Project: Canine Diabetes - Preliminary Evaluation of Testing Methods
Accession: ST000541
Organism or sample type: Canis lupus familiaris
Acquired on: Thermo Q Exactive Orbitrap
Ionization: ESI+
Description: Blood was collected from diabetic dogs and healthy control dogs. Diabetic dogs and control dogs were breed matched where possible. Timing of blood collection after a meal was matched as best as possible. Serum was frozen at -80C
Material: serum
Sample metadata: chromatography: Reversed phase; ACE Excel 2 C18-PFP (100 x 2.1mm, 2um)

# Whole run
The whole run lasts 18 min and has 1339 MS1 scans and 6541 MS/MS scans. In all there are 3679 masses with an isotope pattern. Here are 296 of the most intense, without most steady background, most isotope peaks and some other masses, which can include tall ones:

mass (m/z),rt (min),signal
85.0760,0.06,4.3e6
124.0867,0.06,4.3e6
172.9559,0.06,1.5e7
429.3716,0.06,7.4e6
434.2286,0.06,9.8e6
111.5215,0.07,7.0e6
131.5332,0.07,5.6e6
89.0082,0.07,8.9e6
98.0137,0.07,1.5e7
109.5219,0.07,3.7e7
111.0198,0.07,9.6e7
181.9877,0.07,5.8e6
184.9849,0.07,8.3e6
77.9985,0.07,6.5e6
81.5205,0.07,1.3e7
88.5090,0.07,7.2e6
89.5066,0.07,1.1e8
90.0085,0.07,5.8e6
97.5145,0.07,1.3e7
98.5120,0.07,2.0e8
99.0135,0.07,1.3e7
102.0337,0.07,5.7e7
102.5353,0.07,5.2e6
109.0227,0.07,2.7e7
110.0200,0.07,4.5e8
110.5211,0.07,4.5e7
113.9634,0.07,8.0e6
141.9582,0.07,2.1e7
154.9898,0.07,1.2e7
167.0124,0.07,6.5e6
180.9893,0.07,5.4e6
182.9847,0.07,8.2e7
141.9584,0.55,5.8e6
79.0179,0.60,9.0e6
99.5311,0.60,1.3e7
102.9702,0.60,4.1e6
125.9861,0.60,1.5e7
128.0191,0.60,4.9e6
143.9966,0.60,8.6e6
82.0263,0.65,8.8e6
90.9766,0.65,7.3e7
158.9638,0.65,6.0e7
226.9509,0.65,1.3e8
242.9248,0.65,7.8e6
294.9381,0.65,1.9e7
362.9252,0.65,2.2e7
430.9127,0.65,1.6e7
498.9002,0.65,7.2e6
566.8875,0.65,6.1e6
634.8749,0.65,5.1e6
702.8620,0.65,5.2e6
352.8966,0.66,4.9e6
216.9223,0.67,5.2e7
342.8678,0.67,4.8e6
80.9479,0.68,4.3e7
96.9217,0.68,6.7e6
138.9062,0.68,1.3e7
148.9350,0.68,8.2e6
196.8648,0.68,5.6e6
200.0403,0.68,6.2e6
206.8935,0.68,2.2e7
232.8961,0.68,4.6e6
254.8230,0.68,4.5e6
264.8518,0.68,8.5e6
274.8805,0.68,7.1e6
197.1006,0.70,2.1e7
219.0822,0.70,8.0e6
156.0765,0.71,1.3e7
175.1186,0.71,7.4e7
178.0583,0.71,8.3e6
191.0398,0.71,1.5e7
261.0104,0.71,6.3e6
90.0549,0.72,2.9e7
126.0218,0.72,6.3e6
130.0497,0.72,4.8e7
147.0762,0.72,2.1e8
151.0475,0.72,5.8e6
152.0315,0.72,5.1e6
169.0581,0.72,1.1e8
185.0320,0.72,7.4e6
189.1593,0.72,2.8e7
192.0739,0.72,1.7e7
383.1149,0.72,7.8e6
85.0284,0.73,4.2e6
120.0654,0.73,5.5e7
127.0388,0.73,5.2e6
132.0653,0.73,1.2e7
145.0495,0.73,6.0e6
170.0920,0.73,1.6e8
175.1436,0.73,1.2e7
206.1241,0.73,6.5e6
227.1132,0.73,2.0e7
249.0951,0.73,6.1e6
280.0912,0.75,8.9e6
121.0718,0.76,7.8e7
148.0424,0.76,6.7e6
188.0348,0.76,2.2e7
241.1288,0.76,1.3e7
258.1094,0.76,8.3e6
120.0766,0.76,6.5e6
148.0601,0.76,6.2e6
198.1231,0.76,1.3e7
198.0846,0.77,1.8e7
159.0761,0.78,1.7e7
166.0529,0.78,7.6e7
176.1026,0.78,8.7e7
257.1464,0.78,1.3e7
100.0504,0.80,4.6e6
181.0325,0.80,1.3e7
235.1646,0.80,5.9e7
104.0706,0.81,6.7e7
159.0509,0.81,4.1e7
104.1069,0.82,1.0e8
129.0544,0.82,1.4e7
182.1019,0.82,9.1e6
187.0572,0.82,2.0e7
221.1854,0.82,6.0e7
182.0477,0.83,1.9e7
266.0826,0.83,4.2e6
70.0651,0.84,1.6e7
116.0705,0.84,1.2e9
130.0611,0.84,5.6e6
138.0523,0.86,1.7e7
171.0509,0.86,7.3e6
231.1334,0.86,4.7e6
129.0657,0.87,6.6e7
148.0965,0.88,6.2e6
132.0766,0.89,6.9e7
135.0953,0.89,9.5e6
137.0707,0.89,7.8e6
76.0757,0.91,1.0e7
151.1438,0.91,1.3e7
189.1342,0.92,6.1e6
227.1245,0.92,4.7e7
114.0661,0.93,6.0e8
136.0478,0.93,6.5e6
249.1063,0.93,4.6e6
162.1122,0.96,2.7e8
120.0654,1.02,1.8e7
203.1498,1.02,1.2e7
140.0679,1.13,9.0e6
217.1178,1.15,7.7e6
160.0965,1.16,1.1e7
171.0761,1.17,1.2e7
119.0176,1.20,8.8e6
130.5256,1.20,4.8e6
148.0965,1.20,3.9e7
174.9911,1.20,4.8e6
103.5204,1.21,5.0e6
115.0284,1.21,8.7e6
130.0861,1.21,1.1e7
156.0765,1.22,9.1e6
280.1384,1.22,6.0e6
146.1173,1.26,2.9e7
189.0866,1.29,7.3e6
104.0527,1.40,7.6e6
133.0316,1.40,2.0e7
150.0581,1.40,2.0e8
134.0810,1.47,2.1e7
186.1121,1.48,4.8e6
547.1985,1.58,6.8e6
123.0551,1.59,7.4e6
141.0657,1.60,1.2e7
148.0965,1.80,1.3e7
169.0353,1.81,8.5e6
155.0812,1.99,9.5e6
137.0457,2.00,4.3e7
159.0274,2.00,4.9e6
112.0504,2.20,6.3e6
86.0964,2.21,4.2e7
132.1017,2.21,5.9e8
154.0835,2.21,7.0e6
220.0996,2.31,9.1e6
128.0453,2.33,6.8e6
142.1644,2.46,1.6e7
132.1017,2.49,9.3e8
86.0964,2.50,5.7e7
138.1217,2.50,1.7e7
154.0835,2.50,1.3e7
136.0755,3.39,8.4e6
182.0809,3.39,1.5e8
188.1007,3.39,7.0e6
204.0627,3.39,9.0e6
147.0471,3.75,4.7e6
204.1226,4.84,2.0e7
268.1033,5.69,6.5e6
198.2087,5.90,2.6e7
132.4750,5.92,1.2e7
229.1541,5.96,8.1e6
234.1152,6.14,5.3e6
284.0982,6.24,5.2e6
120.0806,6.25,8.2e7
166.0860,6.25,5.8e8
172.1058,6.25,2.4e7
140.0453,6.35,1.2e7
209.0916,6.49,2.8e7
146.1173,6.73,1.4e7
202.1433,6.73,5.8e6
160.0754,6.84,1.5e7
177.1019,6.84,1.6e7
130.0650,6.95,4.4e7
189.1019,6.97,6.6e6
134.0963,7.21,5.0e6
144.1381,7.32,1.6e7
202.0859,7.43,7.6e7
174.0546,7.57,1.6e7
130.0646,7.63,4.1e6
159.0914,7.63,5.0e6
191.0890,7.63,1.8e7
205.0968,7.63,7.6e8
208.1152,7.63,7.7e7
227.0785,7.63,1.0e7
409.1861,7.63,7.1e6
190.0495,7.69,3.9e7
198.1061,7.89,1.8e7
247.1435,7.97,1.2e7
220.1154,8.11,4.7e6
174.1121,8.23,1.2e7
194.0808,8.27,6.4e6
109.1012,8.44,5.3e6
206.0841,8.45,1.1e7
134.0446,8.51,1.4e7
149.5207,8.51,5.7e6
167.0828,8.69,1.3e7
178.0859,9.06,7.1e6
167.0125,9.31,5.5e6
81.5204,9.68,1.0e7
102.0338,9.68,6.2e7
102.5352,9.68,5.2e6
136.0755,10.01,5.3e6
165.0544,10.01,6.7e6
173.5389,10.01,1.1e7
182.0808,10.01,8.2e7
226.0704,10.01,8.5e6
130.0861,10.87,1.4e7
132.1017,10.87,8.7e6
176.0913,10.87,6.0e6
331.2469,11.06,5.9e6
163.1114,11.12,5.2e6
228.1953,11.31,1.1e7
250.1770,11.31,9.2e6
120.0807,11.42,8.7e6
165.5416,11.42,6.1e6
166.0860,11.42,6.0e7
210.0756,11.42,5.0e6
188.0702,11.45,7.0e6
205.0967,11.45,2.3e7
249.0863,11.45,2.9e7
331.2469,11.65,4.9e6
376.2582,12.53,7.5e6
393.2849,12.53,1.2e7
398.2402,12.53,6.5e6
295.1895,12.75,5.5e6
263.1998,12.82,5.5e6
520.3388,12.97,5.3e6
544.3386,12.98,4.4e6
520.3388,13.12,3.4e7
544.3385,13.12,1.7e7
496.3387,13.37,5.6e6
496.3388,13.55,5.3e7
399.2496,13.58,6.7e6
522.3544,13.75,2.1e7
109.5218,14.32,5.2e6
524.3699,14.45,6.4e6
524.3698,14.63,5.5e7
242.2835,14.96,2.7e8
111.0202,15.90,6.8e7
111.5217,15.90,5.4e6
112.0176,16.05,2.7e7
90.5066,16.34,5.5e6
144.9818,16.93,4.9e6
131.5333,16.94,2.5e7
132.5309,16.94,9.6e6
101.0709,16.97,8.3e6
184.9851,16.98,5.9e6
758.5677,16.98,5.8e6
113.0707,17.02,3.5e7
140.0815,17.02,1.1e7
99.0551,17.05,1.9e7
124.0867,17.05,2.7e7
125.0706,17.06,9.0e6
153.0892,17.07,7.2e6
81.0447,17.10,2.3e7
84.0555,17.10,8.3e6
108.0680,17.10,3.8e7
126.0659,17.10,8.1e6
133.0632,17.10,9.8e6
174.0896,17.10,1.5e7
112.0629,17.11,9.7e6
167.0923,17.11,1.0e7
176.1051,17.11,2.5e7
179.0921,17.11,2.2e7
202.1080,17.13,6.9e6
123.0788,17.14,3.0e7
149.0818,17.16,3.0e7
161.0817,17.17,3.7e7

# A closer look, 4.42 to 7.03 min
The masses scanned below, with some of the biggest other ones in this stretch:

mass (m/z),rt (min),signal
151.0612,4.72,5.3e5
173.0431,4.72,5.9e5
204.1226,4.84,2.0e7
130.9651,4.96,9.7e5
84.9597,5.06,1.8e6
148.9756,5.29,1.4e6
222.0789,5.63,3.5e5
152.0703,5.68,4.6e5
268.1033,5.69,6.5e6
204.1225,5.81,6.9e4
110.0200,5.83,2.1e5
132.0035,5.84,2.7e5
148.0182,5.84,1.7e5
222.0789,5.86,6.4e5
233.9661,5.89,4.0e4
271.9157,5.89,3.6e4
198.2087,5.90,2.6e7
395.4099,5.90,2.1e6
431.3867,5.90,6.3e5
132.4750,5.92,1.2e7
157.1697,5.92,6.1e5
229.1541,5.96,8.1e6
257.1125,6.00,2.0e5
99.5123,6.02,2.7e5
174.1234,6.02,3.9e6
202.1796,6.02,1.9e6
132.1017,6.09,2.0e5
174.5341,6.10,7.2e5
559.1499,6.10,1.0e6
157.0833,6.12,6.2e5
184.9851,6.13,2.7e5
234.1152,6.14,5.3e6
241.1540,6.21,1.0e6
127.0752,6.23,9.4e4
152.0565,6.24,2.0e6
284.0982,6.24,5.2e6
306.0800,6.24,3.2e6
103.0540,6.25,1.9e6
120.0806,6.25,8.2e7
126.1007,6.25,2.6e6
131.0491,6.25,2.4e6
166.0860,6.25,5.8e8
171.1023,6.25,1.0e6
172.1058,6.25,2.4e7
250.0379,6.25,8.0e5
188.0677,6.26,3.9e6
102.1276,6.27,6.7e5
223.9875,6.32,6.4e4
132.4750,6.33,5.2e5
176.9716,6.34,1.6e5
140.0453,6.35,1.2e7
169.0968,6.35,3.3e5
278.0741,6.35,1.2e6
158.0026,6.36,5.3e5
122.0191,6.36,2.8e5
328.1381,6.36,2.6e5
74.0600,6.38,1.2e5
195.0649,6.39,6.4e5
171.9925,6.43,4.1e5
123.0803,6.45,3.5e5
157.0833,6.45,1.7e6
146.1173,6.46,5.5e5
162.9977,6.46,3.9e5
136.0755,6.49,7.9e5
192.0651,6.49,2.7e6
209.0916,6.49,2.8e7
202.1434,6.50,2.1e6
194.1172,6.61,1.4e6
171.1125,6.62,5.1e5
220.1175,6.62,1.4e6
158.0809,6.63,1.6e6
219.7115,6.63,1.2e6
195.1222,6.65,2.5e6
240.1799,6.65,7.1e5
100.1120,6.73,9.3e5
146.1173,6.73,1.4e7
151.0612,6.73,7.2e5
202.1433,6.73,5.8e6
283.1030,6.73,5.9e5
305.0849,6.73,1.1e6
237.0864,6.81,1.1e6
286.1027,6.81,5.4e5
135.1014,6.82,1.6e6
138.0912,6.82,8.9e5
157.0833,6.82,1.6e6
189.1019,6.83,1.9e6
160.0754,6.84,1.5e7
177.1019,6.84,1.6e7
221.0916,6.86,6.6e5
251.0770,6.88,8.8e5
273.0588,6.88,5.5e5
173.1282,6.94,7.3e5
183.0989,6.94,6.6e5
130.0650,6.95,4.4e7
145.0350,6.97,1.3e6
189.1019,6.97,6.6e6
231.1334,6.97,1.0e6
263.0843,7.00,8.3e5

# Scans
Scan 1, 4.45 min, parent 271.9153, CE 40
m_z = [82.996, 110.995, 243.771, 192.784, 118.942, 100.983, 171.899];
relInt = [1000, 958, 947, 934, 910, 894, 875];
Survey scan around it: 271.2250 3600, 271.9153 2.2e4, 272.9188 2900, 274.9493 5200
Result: Likely inorganic or metal-containing ion.

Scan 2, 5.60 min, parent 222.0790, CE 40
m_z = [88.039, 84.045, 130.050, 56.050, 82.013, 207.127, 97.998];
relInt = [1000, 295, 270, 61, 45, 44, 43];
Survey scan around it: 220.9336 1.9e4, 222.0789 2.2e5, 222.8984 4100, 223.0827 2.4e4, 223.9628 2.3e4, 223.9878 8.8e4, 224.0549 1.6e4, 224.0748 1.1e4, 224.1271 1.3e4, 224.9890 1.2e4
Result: Likely formula C8H15NO4S ([M+H]+, ion C8H16NO4S+). Likely class: Carboxylic acids and derivatives.
Peak formulas, by exact mass:
- 56.050 C3H6N+
- 84.045 C4H6NO+
- 88.039 C3H6NO2+
- 130.050 C5H8NO3+

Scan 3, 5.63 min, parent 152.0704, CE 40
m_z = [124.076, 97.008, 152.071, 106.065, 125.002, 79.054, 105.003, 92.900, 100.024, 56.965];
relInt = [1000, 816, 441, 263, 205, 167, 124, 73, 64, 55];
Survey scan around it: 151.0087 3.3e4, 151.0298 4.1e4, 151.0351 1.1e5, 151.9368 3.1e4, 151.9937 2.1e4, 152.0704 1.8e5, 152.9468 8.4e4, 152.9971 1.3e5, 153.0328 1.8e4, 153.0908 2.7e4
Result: Ion formula C8H10NO2+; adduct and structure open.
Peak formulas, by exact mass:
- 79.054 C6H7+
- 106.065 C7H8N+
- 124.076 C7H10NO+
- 152.071 precursor

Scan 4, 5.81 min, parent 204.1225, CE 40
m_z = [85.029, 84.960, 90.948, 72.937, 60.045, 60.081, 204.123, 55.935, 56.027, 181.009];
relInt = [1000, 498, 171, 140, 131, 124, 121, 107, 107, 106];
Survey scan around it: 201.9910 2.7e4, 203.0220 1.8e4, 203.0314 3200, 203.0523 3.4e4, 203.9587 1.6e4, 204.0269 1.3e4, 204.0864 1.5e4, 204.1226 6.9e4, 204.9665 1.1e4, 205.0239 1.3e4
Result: Ion formula C9H18NO4+; adduct and structure open.
Peak formulas, by exact mass:
- 60.045 C2H6NO+
- 60.081 C3H10N+
- 85.029 C4H5O2+
- 204.123 precursor

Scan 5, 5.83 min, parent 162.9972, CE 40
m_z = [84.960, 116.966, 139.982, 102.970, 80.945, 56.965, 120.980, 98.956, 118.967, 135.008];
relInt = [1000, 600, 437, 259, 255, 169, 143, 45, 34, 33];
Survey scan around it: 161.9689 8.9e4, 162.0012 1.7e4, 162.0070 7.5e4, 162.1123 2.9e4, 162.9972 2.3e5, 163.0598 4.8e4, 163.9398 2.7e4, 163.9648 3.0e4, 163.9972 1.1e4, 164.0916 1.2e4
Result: Likely inorganic or metal-containing ion. This scan alone may not settle the call.

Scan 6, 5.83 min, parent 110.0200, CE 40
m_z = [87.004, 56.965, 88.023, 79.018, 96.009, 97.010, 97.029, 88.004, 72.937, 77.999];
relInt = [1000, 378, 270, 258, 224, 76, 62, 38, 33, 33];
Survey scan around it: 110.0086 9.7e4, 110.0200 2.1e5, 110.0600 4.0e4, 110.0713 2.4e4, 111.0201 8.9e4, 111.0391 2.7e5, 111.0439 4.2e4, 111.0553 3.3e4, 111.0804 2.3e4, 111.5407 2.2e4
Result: No annotation. The spectrum may be mixed.

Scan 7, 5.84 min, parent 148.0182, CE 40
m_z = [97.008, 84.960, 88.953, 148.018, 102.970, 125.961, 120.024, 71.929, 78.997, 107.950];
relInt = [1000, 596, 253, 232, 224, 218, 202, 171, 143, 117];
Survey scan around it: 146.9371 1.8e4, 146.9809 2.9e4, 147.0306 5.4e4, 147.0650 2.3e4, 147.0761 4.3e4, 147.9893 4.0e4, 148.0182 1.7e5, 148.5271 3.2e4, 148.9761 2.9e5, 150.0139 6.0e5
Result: Mass differences fit CO to 120.024.

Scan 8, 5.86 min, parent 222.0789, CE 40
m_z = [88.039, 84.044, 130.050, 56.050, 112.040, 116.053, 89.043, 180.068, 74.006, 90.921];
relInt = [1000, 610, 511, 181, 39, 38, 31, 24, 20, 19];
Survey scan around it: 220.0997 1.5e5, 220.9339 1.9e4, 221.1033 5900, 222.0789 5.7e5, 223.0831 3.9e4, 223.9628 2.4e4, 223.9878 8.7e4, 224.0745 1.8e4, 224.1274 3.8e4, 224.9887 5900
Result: Likely formula C8H15NO4S ([M+H]+, ion C8H16NO4S+). Likely class: Carboxylic acids and derivatives.
Peak formulas, by exact mass:
- 56.050 C3H6N+
- 84.044 C4H6NO+
- 88.039 C3H6NO2+
- 130.050 C5H8NO3+

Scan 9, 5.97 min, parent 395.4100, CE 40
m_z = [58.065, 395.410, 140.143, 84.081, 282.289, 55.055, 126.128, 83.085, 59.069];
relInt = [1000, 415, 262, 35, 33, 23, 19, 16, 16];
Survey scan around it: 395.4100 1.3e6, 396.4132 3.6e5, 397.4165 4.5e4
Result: Level 2: HALS: 61260-55-7 | C24H50N4 | [M+H]+ | CC1(C)CC(NCCCCCCNC2CC(C)(C)NC(C)(C)C2)CC(C)(C)N1 No standard was run, so an isomer is possible.
Peak formulas, by exact mass:
- 55.055 C4H7+
- 58.065 C3H8N+
- 83.085 C6H11+
- 84.081 C5H10N+ tetrahydropyridinium (piperidine type)
- 126.128 C8H16N+
- 140.143 C9H18N+
- 395.410 precursor

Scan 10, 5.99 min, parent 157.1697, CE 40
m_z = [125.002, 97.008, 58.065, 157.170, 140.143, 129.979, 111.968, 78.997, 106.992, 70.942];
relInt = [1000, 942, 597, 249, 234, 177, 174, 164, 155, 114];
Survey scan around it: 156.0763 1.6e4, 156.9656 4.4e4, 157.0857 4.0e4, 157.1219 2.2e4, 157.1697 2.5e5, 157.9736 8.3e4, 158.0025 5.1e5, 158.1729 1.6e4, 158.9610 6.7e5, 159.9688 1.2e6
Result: Ion formula C9H21N2+; adduct and structure open. Much of the strong signal is not assigned to this ion.

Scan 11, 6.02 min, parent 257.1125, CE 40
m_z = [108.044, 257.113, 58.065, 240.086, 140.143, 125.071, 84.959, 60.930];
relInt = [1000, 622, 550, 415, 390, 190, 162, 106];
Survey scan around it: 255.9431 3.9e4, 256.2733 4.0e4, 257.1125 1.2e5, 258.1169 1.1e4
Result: Tentatively 1-(beta-Ribofuranosyl)-1,4-dihydronicotinamide, NC(=O)C1=CN(C2OC(CO)C(O)C2O)C=CC1 (C11H16N2O5, [M+H]+).
Peak formulas, by exact mass:
- 58.065 C3H8N+
- 108.044 C6H6NO+
- 125.071 C6H9N2O+
- 240.086 C11H14NO5+
- 257.113 precursor
Structure candidates for C11H16N2O5 [M+H]+, most likely first:
- 1-(beta-Ribofuranosyl)-1,4-dihydronicotinamide, NC(=O)C1=CN(C2OC(CO)C(O)C2O)C=CC1 55%
- none of these 45%

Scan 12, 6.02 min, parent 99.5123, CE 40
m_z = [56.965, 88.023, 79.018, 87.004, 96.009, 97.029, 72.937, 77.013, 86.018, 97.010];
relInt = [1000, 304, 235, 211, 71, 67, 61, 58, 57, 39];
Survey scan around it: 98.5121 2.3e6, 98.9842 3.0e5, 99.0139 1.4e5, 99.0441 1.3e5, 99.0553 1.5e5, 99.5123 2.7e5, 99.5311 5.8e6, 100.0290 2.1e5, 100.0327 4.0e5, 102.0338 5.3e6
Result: No annotation. The spectrum may be mixed.

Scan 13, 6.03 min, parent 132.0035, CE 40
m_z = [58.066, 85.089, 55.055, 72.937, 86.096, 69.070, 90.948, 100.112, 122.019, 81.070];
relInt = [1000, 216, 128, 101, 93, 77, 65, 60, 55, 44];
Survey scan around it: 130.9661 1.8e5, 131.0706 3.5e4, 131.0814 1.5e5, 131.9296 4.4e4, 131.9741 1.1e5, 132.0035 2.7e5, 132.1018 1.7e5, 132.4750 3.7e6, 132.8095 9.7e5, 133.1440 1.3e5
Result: Unassigned. The spectrum may be mixed.

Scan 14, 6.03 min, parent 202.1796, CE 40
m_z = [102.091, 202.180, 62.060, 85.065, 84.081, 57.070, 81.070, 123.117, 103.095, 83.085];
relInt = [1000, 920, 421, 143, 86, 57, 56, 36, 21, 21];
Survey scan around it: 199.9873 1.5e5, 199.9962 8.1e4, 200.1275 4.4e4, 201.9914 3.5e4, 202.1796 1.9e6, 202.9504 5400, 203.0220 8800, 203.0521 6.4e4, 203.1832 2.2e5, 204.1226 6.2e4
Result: 4-Hydroxy-1-(2-hydroxyethyl)-2,2,6,6-tetramethylpiperidine, C11H23NO2, [M+H]+, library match (level 2). SMILES CC1(C)CC(O)CC(C)(C)N1CCO Stereochemistry is not determined.
Peak formulas, by exact mass:
- 57.070 C4H9+
- 62.060 C2H8NO+
- 81.070 C6H9+
- 83.085 C6H11+
- 84.081 C5H10N+ tetrahydropyridinium (piperidine type)
- 85.065 C5H9O+
- 102.091 C5H12NO+
- 123.117 C9H15+
- 202.180 precursor

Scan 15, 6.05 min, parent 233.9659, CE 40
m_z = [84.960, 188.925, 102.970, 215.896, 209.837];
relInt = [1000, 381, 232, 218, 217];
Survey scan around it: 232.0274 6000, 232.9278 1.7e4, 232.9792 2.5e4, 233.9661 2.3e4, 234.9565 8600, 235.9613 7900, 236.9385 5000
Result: Likely inorganic or metal-containing ion.

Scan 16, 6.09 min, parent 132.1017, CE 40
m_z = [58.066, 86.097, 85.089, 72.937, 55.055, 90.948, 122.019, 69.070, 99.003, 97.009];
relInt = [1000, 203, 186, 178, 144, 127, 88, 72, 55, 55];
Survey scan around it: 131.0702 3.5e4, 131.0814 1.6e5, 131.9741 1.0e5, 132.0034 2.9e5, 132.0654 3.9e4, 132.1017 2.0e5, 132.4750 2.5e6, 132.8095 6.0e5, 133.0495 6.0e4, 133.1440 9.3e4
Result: Ion formula C6H14NO2+; adduct and structure open.
Peak formulas, by exact mass:
- 55.055 C4H7+
- 58.066 C3H8N+
- 69.070 C5H9+
- 86.097 C5H12N+

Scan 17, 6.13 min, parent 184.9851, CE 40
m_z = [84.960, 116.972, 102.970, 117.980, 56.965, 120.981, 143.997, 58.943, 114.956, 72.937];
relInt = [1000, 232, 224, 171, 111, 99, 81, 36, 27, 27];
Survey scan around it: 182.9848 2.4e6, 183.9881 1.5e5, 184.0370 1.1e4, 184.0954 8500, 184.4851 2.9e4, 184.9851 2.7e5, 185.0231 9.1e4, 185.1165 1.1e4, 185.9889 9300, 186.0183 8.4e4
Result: Likely inorganic or metal-containing ion.

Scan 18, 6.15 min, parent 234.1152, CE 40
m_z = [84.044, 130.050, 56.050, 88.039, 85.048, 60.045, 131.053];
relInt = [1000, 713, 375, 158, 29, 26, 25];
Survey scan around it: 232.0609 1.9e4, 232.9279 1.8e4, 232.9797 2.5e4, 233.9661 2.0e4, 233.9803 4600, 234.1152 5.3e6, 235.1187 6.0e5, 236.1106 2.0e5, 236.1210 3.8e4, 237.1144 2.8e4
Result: Best ion formula, uncertain: C10H20NO3S+.
Peak formulas, by exact mass:
- 56.050 C3H6N+
- 84.044 C4H6NO+
- 88.039 C3H6NO2+
- 130.050 C5H8NO3+
Structure candidates, most likely first:
- CCCC[S+](C)CC(NC(C)=O)C(=O)O as [M]+ (in silico) 13%
- 2-acetamido-3-pentylsulfanylpropanoic acid, CCCCCSCC(NC(C)=O)C(=O)O as [M+H]+ 3%
- none of these 84%

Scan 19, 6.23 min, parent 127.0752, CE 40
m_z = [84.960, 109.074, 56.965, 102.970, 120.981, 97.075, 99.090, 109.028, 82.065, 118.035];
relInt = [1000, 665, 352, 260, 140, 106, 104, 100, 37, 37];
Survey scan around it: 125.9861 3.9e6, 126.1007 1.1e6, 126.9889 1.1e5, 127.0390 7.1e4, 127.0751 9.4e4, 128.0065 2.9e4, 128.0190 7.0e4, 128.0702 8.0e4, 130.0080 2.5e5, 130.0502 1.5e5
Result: Likely formula C7H10O2 ([M+H]+, ion C7H11O2+). Much of the strong signal is not assigned to this ion. The spectrum may be mixed.

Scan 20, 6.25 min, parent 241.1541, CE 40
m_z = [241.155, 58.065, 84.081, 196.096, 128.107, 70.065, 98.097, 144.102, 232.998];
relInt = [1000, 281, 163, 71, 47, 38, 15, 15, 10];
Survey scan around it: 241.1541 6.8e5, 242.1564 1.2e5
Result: Ion formula C12H21N2O3+; adduct and structure open.
Peak formulas, by exact mass:
- 58.065 C3H8N+
- 70.065 C4H8N+
- 84.081 C5H10N+
- 98.097 C6H12N+
- 128.107 C7H14NO+
- 144.102 C7H14NO2+
- 196.096 C10H14NO3+
- 241.155 precursor

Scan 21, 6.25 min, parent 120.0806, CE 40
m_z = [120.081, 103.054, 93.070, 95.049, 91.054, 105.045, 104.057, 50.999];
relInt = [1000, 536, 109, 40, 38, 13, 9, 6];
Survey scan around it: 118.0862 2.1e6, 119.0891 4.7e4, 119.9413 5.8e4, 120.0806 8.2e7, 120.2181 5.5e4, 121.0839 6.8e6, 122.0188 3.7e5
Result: Ion formula C8H10N+; adduct and structure open. Possibly formed in the source.
Peak formulas, by exact mass:
- 91.054 C7H7+
- 93.070 C7H9+
- 103.054 C8H7+
- 120.081 precursor

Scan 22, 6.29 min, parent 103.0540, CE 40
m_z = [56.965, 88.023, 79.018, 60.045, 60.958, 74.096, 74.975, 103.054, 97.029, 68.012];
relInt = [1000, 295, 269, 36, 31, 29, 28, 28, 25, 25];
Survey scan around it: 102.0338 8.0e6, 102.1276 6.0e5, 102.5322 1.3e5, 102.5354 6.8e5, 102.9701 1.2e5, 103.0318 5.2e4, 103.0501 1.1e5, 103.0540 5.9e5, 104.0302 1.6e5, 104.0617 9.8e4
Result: Comes out with scan 21, which has this ion among its fragments, so it may be a piece broken off in the ion source. Without that clue: Ion formula C8H7+; adduct and structure open. Possibly formed in the source. Much of the strong signal is not assigned to this ion. The spectrum may be mixed.

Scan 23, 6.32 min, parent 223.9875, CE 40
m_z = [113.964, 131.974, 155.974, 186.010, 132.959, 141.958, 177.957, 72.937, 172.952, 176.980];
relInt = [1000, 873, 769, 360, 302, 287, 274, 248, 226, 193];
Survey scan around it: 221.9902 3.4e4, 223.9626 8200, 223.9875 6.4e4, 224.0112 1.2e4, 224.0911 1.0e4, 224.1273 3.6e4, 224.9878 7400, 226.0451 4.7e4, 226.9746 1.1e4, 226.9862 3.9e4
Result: Likely inorganic or metal-containing ion. The spectrum may be mixed.

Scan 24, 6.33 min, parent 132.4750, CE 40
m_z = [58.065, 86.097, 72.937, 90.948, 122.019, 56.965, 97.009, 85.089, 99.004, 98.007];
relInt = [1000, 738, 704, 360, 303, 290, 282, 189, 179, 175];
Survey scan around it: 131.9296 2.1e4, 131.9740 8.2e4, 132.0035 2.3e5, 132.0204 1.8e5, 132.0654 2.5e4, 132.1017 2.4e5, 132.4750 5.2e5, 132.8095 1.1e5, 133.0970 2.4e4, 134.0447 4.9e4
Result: No annotation. The spectrum may be mixed.

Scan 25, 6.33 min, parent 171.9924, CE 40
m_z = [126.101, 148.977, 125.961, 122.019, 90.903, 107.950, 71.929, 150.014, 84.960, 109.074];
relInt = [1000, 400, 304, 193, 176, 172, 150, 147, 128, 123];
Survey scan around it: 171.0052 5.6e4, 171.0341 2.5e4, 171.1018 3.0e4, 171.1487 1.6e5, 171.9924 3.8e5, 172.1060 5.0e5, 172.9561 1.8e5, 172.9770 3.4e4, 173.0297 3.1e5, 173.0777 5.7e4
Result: Likely inorganic or metal-containing ion. This scan alone may not settle the call. The spectrum may be mixed.

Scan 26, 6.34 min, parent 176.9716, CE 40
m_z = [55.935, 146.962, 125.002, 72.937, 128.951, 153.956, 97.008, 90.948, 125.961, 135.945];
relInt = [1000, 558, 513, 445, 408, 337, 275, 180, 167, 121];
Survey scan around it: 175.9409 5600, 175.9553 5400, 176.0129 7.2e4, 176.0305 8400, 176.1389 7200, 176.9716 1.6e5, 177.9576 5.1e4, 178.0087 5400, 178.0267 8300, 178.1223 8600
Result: Likely inorganic or metal-containing ion.

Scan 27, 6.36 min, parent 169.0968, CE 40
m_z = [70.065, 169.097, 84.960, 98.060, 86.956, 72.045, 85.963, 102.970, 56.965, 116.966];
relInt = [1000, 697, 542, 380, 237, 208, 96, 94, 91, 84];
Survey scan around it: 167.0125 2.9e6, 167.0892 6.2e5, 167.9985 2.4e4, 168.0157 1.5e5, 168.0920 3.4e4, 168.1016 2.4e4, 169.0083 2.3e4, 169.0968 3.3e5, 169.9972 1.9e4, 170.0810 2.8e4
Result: Tentatively Cyclo(-Ala-Pro), CC1N=C(O)C2CCCN2C1=O (C8H12N2O2, [M+H]+). This scan alone may not settle the call.
Peak formulas, by exact mass:
- 70.065 C4H8N+
- 72.045 C3H6NO+
- 98.060 C5H8NO+
- 169.097 precursor
Structure candidates for C8H12N2O2 [M+H]+, most likely first:
- Cyclo(-Ala-Pro), CC1N=C(O)C2CCCN2C1=O 66%
- none of these 34%

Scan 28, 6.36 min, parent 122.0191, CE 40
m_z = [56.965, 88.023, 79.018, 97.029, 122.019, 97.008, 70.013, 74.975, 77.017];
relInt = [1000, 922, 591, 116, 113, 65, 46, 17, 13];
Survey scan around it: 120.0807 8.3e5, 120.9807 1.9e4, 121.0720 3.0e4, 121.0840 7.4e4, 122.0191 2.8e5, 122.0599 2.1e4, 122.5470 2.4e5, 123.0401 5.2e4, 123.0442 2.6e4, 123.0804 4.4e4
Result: No annotation.

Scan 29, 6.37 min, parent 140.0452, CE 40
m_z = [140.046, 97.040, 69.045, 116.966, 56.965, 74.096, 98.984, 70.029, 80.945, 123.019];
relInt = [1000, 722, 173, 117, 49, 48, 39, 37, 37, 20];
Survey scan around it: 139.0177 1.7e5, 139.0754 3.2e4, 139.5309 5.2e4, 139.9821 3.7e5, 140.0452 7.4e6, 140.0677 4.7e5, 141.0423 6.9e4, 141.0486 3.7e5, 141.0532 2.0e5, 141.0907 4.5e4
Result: Likely formula C5H5N3O2 ([M+H]+, ion C5H6N3O2+).
Peak formulas, by exact mass:
- 69.045 C3H5N2+
- 70.029 C3H4NO+
- 97.040 C4H5N2O+
- 140.046 precursor
Structure candidates for C5H5N3O2 [M+H]+, most likely first:
- 5-Formyl-cytosine, Nc1[nH]c(=O)ncc1C=O 33%
- 5-methanimidoyl-1H-pyrimidine-2,4-dione, N=Cc1c[nH]c(=O)[nH]c1=O 5%
- 5-hydroxy-3,4-dihydro-1H-pyrrolo[2,3-d]imidazol-2-one, O=c1[nH]c2cc(O)[nH]c2[nH]1 4%
- none of these 58%

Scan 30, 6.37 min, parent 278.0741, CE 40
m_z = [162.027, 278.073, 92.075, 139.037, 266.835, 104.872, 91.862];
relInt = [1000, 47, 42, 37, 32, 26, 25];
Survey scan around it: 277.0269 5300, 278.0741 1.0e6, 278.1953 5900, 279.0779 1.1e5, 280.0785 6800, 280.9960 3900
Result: Tentatively 5-Formyl-deoxycytidine, Nc1nc(=O)n(C2CC(O)C(CO)O2)cc1C=O or a related isomer (C10H13N3O5, [M+Na]+). This ion alone may not settle the call.
Peak formulas, by exact mass:
- 162.027 C5H5N3NaO2+
- 278.073 precursor

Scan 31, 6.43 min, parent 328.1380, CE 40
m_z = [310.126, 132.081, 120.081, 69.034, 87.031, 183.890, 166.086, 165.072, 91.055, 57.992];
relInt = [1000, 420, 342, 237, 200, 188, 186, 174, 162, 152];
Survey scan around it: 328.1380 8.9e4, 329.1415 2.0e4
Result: Likely formula C15H21NO7 ([M+H]+, ion C15H22NO7+). This scan alone may not settle the call.
Peak formulas, by exact mass:
- 57.992 CNO2+
- 69.034 C4H5O+
- 91.055 C7H7+
- 120.081 C8H10N+
- 132.081 C9H10N+
- 166.086 C9H12NO2+

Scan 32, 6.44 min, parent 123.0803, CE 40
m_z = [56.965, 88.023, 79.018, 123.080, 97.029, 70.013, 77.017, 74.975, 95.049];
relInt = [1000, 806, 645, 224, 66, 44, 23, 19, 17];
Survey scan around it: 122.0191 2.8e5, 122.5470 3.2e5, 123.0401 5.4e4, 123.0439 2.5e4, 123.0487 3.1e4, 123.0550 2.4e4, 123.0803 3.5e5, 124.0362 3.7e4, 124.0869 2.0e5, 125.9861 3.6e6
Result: Best ion formula, uncertain: C8H11O+. The call may need more than this one scan. Much of the strong signal is not assigned to this ion. The spectrum may be mixed.

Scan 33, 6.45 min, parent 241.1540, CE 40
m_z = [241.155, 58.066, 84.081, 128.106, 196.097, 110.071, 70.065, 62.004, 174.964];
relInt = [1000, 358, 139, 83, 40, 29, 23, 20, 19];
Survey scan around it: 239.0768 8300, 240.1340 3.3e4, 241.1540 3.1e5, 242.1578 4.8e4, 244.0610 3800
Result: Ion formula C12H21N2O3+; adduct and structure open.
Peak formulas, by exact mass:
- 58.066 C3H8N+
- 70.065 C4H8N+
- 84.081 C5H10N+
- 128.106 C7H14NO+
- 196.097 C10H14NO3+
- 241.155 precursor

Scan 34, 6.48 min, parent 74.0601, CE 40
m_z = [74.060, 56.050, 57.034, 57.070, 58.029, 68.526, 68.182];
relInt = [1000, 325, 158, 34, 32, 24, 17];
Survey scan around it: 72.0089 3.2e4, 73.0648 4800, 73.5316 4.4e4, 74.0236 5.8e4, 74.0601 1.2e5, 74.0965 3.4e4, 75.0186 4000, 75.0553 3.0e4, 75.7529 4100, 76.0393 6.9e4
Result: Likely formula C3H7NO ([M+H]+, ion C3H8NO+). This scan alone may not settle the call. The spectrum may be mixed.
Peak formulas, by exact mass:
- 56.050 C3H6N+
- 57.034 C3H5O+
- 58.029 C2H4NO+
- 74.060 precursor
Structure candidates for C3H7NO [M+H]+, most likely first:
- Aminoacetone, CC(=O)CN 37%
- Acetone oxime, CC(C)=NO 6%
- N-Methylacetamide, CNC(C)=O 3%
- 3-Aminopropanal, NCCC=O 3%
- none of these 51%

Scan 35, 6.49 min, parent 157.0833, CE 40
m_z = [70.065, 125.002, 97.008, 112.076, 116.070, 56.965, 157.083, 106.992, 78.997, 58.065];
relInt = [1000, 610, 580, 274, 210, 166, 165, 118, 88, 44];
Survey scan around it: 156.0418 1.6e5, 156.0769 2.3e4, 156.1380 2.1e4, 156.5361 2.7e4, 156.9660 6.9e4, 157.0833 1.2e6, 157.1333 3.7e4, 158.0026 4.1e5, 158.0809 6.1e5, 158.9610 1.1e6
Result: Unknown.

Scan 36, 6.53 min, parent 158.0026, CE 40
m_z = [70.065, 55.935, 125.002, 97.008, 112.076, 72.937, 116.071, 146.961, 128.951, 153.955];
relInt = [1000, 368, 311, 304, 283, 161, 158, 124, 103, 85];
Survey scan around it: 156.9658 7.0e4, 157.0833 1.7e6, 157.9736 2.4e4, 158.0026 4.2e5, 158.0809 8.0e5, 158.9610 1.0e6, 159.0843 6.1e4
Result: Likely inorganic or metal-containing ion. This scan alone may not settle the call. The spectrum may be mixed.

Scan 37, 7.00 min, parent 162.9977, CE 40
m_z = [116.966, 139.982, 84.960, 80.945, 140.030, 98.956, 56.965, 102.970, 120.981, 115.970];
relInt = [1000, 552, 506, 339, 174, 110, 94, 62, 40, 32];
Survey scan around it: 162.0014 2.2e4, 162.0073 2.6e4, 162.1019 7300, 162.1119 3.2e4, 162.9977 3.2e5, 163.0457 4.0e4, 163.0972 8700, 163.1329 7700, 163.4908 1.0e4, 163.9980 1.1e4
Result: Likely inorganic or metal-containing ion. This scan alone may not settle the call.

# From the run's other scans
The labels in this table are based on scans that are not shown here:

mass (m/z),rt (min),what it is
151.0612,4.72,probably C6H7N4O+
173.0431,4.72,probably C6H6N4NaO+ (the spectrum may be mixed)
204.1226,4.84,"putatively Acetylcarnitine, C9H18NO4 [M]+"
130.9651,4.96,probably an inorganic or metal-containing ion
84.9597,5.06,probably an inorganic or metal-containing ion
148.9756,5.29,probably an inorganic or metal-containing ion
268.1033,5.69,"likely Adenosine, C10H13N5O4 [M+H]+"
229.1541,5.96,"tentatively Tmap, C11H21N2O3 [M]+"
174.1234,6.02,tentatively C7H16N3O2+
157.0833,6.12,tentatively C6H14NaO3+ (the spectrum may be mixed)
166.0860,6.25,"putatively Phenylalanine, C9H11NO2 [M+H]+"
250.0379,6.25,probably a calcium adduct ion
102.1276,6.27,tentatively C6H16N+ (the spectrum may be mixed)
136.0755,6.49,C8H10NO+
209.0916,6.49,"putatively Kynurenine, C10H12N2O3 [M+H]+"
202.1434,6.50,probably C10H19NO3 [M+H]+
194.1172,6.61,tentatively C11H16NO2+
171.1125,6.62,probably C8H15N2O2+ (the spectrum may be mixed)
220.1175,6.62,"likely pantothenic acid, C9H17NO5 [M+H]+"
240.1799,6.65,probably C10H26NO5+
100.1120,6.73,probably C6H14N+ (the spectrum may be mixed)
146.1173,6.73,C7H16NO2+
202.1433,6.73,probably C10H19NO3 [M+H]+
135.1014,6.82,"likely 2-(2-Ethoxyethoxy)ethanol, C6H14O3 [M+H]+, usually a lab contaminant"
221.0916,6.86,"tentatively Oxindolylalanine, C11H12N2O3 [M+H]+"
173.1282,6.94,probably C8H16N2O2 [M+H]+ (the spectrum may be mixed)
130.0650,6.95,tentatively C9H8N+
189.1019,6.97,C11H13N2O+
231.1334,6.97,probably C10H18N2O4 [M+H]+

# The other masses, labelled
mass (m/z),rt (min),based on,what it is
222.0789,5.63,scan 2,probably C8H15NO4S [M+H]+
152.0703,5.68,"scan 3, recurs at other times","C8H10NO2+ (perhaps background, or a peak's tail)"
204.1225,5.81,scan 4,C9H18NO4+
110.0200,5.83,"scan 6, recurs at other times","unassigned (perhaps background, or a peak's tail)"
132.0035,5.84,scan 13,unassigned
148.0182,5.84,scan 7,unassigned
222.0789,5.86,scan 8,probably C8H15NO4S [M+H]+
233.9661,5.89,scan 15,probably an inorganic or metal-containing ion
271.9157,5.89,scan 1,probably an inorganic or metal-containing ion
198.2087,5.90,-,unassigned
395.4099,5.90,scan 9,"putatively HALS: 61260-55-7, C24H50N4 [M+H]+, usually a lab contaminant"
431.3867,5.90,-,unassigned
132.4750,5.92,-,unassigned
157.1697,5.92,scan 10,probably C9H21N2+ (the spectrum may be mixed)
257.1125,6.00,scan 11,"tentatively 1-(beta-Ribofuranosyl)-1,4-dihydronicotinamide, C11H16N2O5 [M+H]+"
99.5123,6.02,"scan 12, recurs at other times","unassigned (perhaps background, or a peak's tail)"
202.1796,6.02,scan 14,"putatively 4-Hydroxy-1-(2-hydroxyethyl)-2,2,6,6-tetramethylpiperidine, C11H23NO2 [M+H]+, usually a lab contaminant"
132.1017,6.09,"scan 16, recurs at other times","C6H14NO2+ (perhaps background, or a peak's tail)"
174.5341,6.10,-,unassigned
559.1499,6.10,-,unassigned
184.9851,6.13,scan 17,probably an inorganic or metal-containing ion
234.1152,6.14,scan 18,tentatively C10H20NO3S+
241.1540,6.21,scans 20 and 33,C12H21N2O3+
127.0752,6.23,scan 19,probably C7H10O2 [M+H]+ (the spectrum may be mixed)
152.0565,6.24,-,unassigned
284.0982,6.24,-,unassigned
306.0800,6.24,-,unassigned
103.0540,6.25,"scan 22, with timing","C8H7+, probably an in-source fragment of the molecule that gives 120.0806 (C8H10N+)"
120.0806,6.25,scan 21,C8H10N+
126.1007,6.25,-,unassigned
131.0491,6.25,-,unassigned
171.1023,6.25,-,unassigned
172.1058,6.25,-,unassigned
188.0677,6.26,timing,probably [M+Na]+ of the molecule that gives 166.0860 (putatively Phenylalanine)
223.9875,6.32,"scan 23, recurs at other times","probably an inorganic or metal-containing ion (perhaps background, or a peak's tail)"
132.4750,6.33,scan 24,unassigned
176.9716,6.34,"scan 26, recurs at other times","probably an inorganic or metal-containing ion (perhaps background, or a peak's tail)"
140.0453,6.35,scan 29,probably C5H5N3O2 [M+H]+
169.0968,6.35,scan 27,"tentatively Cyclo(-Ala-Pro), C8H12N2O2 [M+H]+"
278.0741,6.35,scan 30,"tentatively 5-Formyl-deoxycytidine or an isomer, C10H13N3O5 [M+Na]+"
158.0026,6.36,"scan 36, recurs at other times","probably an inorganic or metal-containing ion (perhaps background, or a peak's tail)"
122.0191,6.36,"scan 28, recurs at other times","unassigned (perhaps background, or a peak's tail)"
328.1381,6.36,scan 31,probably C15H21NO7 [M+H]+
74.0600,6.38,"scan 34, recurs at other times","probably C3H7NO [M+H]+ (the spectrum may be mixed) (perhaps background, or a peak's tail)"
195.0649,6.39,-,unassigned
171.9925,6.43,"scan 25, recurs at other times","probably an inorganic or metal-containing ion (perhaps background, or a peak's tail)"
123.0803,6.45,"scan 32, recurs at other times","tentatively C8H11O+ (the spectrum may be mixed) (perhaps background, or a peak's tail)"
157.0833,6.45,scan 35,unassigned
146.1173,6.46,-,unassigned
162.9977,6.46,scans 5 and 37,probably an inorganic or metal-containing ion
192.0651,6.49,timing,probably [M+H-NH3]+ of the molecule that gives 209.0916 (putatively Kynurenine)
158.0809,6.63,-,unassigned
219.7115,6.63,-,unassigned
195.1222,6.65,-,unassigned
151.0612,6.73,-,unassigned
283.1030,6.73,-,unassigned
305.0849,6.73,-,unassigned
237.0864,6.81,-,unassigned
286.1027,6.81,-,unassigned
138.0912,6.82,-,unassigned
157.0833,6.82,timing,"probably [M+Na]+ of the molecule that gives 135.1014 (likely 2-(2-Ethoxyethoxy)ethanol), usually a lab contaminant"
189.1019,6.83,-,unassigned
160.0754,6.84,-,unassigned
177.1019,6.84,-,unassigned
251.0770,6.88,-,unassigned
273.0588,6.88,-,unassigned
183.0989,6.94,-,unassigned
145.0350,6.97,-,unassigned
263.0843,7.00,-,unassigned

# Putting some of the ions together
- At 6.25 min, 2 masses probably come from one molecule, putatively Phenylalanine (C9H11NO2): 166.0860 [M+H]+ and 188.0677 [M+Na]+.
- At 6.49 min, 2 masses probably come from one molecule, putatively Kynurenine (C10H12N2O3): 209.0916 [M+H]+ and 192.0651 [M+H-NH3]+.
- At 6.82 min, 2 masses probably come from one molecule, likely 2-(2-Ethoxyethoxy)ethanol (C6H14O3), usually a lab contaminant: 135.1014 [M+H]+ and 157.0833 [M+Na]+.